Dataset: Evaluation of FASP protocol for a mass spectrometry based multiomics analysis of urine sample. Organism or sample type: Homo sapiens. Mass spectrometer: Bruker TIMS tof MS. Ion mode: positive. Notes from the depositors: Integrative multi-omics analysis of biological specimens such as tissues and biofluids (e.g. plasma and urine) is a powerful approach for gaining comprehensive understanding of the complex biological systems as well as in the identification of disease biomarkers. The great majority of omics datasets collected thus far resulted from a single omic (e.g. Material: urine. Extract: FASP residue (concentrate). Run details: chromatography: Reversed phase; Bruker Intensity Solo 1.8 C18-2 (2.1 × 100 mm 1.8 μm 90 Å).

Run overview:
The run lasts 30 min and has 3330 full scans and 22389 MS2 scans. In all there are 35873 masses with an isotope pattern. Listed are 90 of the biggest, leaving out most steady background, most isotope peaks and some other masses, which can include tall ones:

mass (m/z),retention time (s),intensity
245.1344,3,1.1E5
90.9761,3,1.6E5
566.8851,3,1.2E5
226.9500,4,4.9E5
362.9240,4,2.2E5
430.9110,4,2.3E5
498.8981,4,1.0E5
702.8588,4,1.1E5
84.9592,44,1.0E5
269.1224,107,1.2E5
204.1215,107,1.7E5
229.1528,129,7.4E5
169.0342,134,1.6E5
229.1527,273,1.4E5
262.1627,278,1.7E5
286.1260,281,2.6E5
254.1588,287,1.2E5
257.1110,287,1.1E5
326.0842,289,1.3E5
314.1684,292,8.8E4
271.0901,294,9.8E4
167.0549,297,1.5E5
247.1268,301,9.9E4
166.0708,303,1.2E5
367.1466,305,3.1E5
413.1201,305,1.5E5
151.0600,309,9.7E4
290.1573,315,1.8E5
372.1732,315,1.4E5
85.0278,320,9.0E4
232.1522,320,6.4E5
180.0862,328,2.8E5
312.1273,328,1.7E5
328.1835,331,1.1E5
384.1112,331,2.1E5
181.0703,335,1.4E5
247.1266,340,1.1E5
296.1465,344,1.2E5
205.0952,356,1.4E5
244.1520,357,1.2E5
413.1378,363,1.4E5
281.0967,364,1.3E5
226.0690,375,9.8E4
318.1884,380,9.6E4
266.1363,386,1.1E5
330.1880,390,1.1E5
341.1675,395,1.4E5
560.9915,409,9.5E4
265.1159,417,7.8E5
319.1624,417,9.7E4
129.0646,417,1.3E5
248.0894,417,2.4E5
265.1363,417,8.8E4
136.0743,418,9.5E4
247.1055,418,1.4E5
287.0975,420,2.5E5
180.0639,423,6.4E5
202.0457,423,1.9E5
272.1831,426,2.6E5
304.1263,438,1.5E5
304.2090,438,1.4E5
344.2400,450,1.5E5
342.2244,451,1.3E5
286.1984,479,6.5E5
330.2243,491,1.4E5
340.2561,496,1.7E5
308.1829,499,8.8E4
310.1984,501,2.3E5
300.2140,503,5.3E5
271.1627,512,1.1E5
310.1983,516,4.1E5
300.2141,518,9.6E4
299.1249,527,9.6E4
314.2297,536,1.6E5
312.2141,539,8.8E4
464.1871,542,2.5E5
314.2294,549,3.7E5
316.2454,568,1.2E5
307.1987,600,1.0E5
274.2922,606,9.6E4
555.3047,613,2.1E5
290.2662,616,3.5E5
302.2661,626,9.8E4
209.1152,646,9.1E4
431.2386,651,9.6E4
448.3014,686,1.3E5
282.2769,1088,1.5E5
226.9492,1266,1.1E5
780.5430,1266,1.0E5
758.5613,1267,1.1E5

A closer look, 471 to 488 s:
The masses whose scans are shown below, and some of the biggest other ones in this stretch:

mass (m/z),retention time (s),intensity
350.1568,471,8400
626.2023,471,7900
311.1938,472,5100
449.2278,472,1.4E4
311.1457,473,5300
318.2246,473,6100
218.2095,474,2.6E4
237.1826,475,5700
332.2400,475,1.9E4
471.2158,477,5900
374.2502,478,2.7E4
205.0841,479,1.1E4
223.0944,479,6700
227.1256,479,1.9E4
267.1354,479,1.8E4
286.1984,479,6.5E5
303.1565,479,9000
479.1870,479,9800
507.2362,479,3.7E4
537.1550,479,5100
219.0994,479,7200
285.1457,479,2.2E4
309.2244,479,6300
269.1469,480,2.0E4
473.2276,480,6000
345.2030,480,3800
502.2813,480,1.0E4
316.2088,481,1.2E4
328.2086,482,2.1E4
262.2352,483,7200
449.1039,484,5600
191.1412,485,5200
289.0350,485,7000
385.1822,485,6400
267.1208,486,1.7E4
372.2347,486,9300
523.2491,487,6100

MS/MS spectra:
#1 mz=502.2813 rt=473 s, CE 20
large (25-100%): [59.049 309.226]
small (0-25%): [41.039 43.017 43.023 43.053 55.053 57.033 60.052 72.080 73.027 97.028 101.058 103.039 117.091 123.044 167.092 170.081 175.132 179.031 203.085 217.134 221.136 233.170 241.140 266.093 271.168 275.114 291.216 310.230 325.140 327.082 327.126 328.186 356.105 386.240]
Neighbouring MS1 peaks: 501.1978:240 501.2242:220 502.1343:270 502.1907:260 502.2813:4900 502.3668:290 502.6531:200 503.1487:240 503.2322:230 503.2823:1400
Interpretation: Fragments with one fitting formula: 167.092 C7H11N4O+, 103.039 C4H7O3+, 59.049 C3H7O+, 57.033 C3H5O+, 41.039 C3H5+. Formula: undetermined. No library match.

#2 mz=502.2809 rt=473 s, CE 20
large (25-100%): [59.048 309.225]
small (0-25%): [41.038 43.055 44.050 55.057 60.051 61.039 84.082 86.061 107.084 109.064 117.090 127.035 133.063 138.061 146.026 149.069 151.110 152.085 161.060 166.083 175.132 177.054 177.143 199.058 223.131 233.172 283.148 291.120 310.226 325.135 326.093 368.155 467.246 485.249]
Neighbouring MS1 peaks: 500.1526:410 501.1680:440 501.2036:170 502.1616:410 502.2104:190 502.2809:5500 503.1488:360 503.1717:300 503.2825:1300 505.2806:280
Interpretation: Fragments with one fitting formula: 59.048 C3H7O+, 41.038 C3H5+. Formula: undetermined. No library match.

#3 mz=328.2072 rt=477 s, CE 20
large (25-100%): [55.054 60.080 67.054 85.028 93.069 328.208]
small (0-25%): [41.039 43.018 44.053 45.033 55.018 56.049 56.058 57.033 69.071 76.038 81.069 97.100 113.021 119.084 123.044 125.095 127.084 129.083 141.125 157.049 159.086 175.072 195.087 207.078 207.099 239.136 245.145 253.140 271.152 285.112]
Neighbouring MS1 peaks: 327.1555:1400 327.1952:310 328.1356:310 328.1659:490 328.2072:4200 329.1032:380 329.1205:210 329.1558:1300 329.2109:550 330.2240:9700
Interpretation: Fragments with one fitting formula: 125.095 C8H13O+, 93.069 C7H9+, 85.028 C4H5O2+, 81.069 C6H9+, 67.054 C5H7+, 60.080 C3H10N+, 57.033 C3H5O+, 56.049 C3H6N+, 55.054 C4H7+, 55.018 C3H3O+, 45.033 C2H5O+, 43.018 C2H3O+. Commonly read as 85.028 (the acylcarnitine marker), though other structures fit. Formula: undetermined. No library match.

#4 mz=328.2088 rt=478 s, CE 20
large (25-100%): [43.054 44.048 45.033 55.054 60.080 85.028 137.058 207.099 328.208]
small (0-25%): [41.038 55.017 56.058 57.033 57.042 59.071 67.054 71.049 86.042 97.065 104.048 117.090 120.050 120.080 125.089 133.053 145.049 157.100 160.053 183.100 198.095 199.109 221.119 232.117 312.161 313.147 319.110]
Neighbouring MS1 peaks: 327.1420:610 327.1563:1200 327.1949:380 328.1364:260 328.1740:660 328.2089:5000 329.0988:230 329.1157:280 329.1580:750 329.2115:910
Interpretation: Fragments are those of a acylcarnitine. Mass fits CAR 10:2;O, C17H29NO5, as [M+H]+.
Peak formulas, by exact mass: 328.208: precursor | 232.117: C10H18NO5+ (loss of C7H12) | 199.109: C14H15O+ | 183.100: C10H15O3+ | 157.100: C12H13+ | 145.049: C6H9O4+ | 137.058: C8H9O2+ | 120.080: C8H10N+ | 117.090: C6H13O2+ | 104.048: C7H6N+ | 97.065: C6H9O+ | 85.028: C4H5O2+ | 71.049: C4H7O+ | 67.054: C5H7+ | 60.080: C3H10N+ | 57.033: C3H5O+ | 55.054: C4H7+ | 55.017: C3H3O+ | 45.033: C2H5O+ | 44.048: C2H6N+ | 43.054: C3H7+ | 41.038: C3H5+

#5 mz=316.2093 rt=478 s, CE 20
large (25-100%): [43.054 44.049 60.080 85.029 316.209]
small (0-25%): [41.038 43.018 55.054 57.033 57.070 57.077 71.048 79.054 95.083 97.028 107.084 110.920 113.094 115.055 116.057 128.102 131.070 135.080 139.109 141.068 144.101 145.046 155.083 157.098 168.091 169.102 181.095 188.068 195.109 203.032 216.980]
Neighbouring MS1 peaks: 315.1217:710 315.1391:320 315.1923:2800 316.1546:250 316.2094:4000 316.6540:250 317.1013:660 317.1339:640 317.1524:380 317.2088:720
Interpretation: Best ion formula, uncertain: C16H30NO5+. A better scan would help confirm this.
Peak formulas, by exact mass: 316.209: precursor | 144.101: C7H14NO2+ | 135.080: C9H11O+ | 131.070: C6H11O3+ | 113.094: C7H13O+ | 97.028: C5H5O2+ | 79.054: C6H7+ | 71.048: C4H7O+ | 60.080: C3H10N+ | 57.070: C4H9+ | 57.033: C3H5O+ | 55.054: C4H7+ | 44.049: C2H6N+ | 43.054: C3H7+ | 43.018: C2H3O+ | 41.038: C3H5+

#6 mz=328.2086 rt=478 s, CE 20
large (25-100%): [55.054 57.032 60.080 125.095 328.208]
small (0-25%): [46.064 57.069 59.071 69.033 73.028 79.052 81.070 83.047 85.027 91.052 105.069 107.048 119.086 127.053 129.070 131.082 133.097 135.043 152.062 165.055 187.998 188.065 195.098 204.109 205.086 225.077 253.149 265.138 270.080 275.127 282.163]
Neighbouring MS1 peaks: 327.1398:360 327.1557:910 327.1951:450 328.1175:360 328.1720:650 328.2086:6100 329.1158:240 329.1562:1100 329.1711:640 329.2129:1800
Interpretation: Best ion formula, uncertain: C17H30NO5+.
Peak formulas, by exact mass: 328.208: precursor | 152.062: C12H8+• | 135.043: C8H7O2+ | 129.070: C10H9+ | 127.053: C10H7+ | 125.095: C8H13O+ | 107.048: C7H7O+ | 105.069: C8H9+ | 81.070: C6H9+ | 73.028: C3H5O2+ | 69.033: C4H5O+ | 60.080: C3H10N+ | 57.069: C4H9+ | 57.032: C3H5O+ | 55.054: C4H7+ | 46.064: C2H8N+

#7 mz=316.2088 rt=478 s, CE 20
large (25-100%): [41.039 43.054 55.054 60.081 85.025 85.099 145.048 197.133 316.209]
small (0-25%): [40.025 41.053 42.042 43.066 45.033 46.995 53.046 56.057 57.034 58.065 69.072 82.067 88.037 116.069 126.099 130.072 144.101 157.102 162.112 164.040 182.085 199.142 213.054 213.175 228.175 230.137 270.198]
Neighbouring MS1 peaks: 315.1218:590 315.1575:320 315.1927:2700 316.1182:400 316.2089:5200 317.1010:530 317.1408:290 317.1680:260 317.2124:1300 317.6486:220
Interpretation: Best ion formula, uncertain: C16H30NO5+.

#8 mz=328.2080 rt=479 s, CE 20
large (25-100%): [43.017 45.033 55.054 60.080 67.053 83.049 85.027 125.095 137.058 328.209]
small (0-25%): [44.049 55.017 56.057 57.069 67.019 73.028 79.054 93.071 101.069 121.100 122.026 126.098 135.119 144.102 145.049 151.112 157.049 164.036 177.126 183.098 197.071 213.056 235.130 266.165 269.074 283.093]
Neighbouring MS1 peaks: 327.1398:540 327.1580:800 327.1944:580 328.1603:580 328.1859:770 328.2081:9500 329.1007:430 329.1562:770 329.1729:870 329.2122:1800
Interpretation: Lipid: CAR 10:2;O (C17H29NO5, [M+H]+).
Peak formulas, by exact mass: 328.209: precursor | 235.130: C14H19O3+ | 177.126: C12H17O+ | 157.049: C7H9O4+ | 145.049: C6H9O4+ | 144.102: C7H14NO2+ | 137.058: C8H9O2+ | 125.095: C8H13O+ | 121.100: C9H13+ | 85.027: C4H5O2+ | 83.049: C5H7O+ | 79.054: C6H7+ | 73.028: C3H5O2+ | 67.053: C5H7+ | 60.080: C3H10N+ | 57.069: C4H9+ | 55.054: C4H7+ | 55.017: C3H3O+ | 45.033: C2H5O+ | 44.049: C2H6N+ | 43.017: C2H3O+

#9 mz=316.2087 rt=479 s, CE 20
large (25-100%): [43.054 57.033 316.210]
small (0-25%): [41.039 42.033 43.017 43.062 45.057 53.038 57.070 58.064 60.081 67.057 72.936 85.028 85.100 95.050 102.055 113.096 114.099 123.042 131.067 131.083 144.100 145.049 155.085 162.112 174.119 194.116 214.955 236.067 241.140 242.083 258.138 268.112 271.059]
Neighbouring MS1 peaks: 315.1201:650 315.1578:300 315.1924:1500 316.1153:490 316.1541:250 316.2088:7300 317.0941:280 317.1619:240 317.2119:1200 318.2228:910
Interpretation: Best ion formula, uncertain: C16H30NO5+.
Peak formulas, by exact mass: 316.210: precursor | 162.112: C7H16NO3+ | 155.085: C12H11+ | 145.049: C6H9O4+ | 144.100: C7H14NO2+ | 113.096: C7H13O+ | 102.055: C4H8NO2+ | 85.100: C6H13+ | 85.028: C4H5O2+ | 60.081: C3H10N+ | 58.064: C3H8N+ | 57.070: C4H9+ | 57.033: C3H5O+ | 53.038: C4H5+ | 43.054: C3H7+ | 43.017: C2H3O+ | 42.033: C2H4N+ | 41.039: C3H5+

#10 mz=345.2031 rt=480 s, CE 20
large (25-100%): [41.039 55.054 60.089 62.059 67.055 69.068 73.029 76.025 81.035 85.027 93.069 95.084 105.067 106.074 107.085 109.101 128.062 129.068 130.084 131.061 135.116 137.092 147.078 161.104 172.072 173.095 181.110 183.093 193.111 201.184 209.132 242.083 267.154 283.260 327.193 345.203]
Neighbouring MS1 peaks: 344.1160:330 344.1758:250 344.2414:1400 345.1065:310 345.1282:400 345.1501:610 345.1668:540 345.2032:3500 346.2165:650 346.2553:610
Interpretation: The ion is C21H29O4+.

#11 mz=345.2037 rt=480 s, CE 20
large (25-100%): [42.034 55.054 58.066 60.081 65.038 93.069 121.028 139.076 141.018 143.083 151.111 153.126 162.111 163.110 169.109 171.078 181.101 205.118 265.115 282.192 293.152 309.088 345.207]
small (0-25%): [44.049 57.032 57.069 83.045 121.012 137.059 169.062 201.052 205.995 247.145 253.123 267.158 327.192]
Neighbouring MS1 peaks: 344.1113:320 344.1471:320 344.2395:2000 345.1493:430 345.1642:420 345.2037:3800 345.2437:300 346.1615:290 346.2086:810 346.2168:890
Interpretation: The ion is C21H29O4+. A better scan would help confirm this.

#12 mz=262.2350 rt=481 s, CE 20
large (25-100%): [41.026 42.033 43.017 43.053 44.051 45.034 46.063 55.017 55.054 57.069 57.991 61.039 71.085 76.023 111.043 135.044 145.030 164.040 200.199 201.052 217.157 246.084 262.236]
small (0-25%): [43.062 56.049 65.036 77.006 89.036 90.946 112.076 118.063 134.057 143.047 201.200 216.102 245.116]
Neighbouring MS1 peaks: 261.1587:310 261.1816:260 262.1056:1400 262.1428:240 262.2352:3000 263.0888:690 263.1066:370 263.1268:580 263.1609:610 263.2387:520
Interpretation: Best ion formula, uncertain: C14H32NO3+.

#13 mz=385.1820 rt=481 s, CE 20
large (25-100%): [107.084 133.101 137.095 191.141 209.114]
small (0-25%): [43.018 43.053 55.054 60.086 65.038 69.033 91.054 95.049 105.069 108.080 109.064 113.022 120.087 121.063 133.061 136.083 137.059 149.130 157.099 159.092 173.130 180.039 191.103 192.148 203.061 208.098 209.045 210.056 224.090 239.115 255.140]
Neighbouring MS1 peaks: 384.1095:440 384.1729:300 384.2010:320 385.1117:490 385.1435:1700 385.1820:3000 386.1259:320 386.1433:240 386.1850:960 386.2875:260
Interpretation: The ion is C19H29O8+.
Peak formulas, by exact mass: 191.141: C13H19O+ | 180.039: C9H8O4+• | 157.099: C12H13+ | 137.095: C9H13O+ | 137.059: C8H9O2+ | 133.101: C10H13+ | 121.063: C8H9O+ | 113.022: C5H5O3+ | 109.064: C7H9O+ | 107.084: C8H11+ | 105.069: C8H9+ | 95.049: C6H7O+ | 91.054: C7H7+ | 69.033: C4H5O+ | 65.038: C5H5+ | 55.054: C4H7+ | 43.053: C3H7+ | 43.018: C2H3O+

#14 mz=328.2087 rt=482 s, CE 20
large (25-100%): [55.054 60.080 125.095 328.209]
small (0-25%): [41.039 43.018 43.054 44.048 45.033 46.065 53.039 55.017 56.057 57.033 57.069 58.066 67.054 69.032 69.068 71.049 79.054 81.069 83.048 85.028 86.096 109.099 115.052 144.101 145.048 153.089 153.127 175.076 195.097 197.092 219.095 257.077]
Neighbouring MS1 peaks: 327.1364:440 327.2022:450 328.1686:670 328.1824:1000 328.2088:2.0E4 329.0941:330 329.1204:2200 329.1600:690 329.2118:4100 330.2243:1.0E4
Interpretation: The ion is C17H30NO5+.
Peak formulas, by exact mass: 328.209: precursor | 153.089: C9H13O2+ | 145.048: C6H9O4+ | 144.101: C7H14NO2+ | 125.095: C8H13O+ | 109.099: C8H13+ | 86.096: C5H12N+ | 85.028: C4H5O2+ | 83.048: C5H7O+ | 81.069: C6H9+ | 79.054: C6H7+ | 71.049: C4H7O+ | 69.032: C4H5O+ | 67.054: C5H7+ | 60.080: C3H10N+ | 58.066: C3H8N+ | 57.069: C4H9+ | 57.033: C3H5O+ | 55.054: C4H7+ | 55.017: C3H3O+ | 53.039: C4H5+ | 46.065: C2H8N+ | 45.033: C2H5O+ | 44.048: C2H6N+ | 43.054: C3H7+ | 43.018: C2H3O+ | 41.039: C3H5+

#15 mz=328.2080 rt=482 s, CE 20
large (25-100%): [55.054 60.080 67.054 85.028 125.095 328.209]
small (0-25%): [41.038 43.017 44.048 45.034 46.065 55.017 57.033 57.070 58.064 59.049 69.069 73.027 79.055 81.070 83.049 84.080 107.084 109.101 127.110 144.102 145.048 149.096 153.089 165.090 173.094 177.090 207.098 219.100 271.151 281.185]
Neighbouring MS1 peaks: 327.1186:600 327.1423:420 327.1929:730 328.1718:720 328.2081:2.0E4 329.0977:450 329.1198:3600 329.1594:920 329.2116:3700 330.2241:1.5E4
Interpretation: Level 3: CAR 10:2;O | C17H29NO5 | [M+H]+. The places of the oxygens and of any double bond are not determined.
Peak formulas, by exact mass: 328.209: precursor | 177.090: C11H13O2+ | 173.094: C12H13O+ | 165.090: C10H13O2+ | 153.089: C9H13O2+ | 149.096: C10H13O+ | 145.048: C6H9O4+ | 125.095: C8H13O+ | 109.101: C8H13+ | 107.084: C8H11+ | 85.028: C4H5O2+ | 84.080: C5H10N+ | 83.049: C5H7O+ | 81.070: C6H9+ | 73.027: C3H5O2+ | 69.069: C5H9+ | 67.054: C5H7+ | 60.080: C3H10N+ | 59.049: C3H7O+ | 58.064: C3H8N+ | 57.070: C4H9+ | 57.033: C3H5O+ | 55.054: C4H7+ | 55.017: C3H3O+ | 46.065: C2H8N+ | 45.034: C2H5O+ | 43.017: C2H3O+ | 41.038: C3H5+

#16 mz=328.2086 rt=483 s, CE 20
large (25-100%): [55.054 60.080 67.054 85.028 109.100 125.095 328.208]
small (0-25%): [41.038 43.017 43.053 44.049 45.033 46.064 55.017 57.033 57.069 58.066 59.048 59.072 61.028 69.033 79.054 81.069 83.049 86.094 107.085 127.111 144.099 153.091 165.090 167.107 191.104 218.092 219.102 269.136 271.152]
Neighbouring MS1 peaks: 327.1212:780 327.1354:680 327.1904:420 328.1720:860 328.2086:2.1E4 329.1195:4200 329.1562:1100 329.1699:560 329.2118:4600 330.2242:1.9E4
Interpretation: Fragments are those of a acylcarnitine. Mass fits CAR 10:2;O, C17H29NO5, as [M+H]+. Only the carbons, unsaturation and extra oxygens of the chain are known.
Peak formulas, by exact mass: 328.208: precursor | 271.152: C14H23O5+ (loss of C3H7N) | 269.136: C14H21O5+ (loss of C3H9N) | 165.090: C10H13O2+ | 127.111: C8H15O+ | 125.095: C8H13O+ | 109.100: C8H13+ | 107.085: C8H11+ | 85.028: C4H5O2+ | 83.049: C5H7O+ | 81.069: C6H9+ | 79.054: C6H7+ | 69.033: C4H5O+ | 67.054: C5H7+ | 61.028: C2H5O2+ | 60.080: C3H10N+ | 59.048: C3H7O+ | 58.066: C3H8N+ | 57.069: C4H9+ | 57.033: C3H5O+ | 55.054: C4H7+ | 55.017: C3H3O+ | 46.064: C2H8N+ | 45.033: C2H5O+ | 44.049: C2H6N+ | 43.053: C3H7+ | 43.017: C2H3O+ | 41.038: C3H5+

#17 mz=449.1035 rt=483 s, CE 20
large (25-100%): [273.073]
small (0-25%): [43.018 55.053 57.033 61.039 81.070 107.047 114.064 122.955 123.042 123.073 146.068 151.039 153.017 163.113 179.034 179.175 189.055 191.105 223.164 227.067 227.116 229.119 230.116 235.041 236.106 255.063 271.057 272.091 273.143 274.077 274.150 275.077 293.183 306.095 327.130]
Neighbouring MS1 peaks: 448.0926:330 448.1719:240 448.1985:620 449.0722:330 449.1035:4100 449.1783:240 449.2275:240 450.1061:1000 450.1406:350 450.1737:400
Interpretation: The ion is C21H21O11+.
Peak formulas, by exact mass: 273.073: C15H13O5+ | 255.063: C15H11O4+ | 191.105: C12H15O2+ | 153.017: C7H5O4+ | 123.042: C7H7O2+ | 81.070: C6H9+ | 57.033: C3H5O+ | 55.053: C4H7+ | 43.018: C2H3O+

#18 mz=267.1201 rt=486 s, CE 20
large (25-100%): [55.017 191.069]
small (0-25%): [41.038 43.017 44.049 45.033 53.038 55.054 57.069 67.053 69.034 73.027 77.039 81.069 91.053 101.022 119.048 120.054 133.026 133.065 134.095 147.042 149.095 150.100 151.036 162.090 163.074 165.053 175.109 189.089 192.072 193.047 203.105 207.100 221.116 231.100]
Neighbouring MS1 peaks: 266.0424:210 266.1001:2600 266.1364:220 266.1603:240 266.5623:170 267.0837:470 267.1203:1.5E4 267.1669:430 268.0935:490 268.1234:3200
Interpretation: The ion is C14H19O5+.
Peak formulas, by exact mass: 231.100: C14H15O3+ (loss of 2 H2O) | 221.116: C13H17O3+ (loss of CH2O2) | 207.100: C12H15O3+ (loss of C2H4O2) | 203.105: C13H15O2+ (loss of CH2O2 + H2O) | 191.069: C11H11O3+ (loss of C3H8O2) | 189.089: C12H13O2+ (loss of C2H6O3) | 165.053: C9H9O3+ | 163.074: C10H11O2+ | 149.095: C10H13O+ | 147.042: C9H7O2+ | 133.065: C9H9O+ | 119.048: C8H7O+ | 101.022: C4H5O3+ | 91.053: C7H7+ | 81.069: C6H9+ | 73.027: C3H5O2+ | 69.034: C4H5O+ | 67.053: C5H7+ | 57.069: C4H9+ | 55.054: C4H7+ | 55.017: C3H3O+ | 53.038: C4H5+ | 45.033: C2H5O+ | 43.017: C2H3O+ | 41.038: C3H5+

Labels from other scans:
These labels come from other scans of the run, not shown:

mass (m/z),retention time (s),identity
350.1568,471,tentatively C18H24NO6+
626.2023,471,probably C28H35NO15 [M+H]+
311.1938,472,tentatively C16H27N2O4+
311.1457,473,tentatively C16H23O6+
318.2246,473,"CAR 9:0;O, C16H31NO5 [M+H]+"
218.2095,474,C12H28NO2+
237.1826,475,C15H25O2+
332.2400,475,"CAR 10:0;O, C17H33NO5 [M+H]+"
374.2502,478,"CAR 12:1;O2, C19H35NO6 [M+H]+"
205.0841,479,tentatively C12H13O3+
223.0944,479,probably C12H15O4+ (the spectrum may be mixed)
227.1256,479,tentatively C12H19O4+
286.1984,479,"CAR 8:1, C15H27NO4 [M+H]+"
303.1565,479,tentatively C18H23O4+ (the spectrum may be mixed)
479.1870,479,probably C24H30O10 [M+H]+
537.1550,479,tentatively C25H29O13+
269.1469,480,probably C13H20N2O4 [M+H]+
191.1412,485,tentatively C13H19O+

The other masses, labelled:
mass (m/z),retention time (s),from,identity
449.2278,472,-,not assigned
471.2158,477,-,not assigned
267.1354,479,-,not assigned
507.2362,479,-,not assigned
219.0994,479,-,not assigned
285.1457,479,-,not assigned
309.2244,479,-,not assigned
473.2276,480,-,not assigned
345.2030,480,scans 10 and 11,probably C21H29O4+
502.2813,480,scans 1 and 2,not assigned
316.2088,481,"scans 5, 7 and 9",tentatively C16H30NO5+
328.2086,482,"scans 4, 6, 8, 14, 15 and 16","CAR 10:2;O, C17H29NO5 [M+H]+"
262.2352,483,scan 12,tentatively C14H32NO3+
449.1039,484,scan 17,C21H21O11+
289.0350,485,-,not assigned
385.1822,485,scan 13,C19H29O8+
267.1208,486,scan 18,C14H19O5+
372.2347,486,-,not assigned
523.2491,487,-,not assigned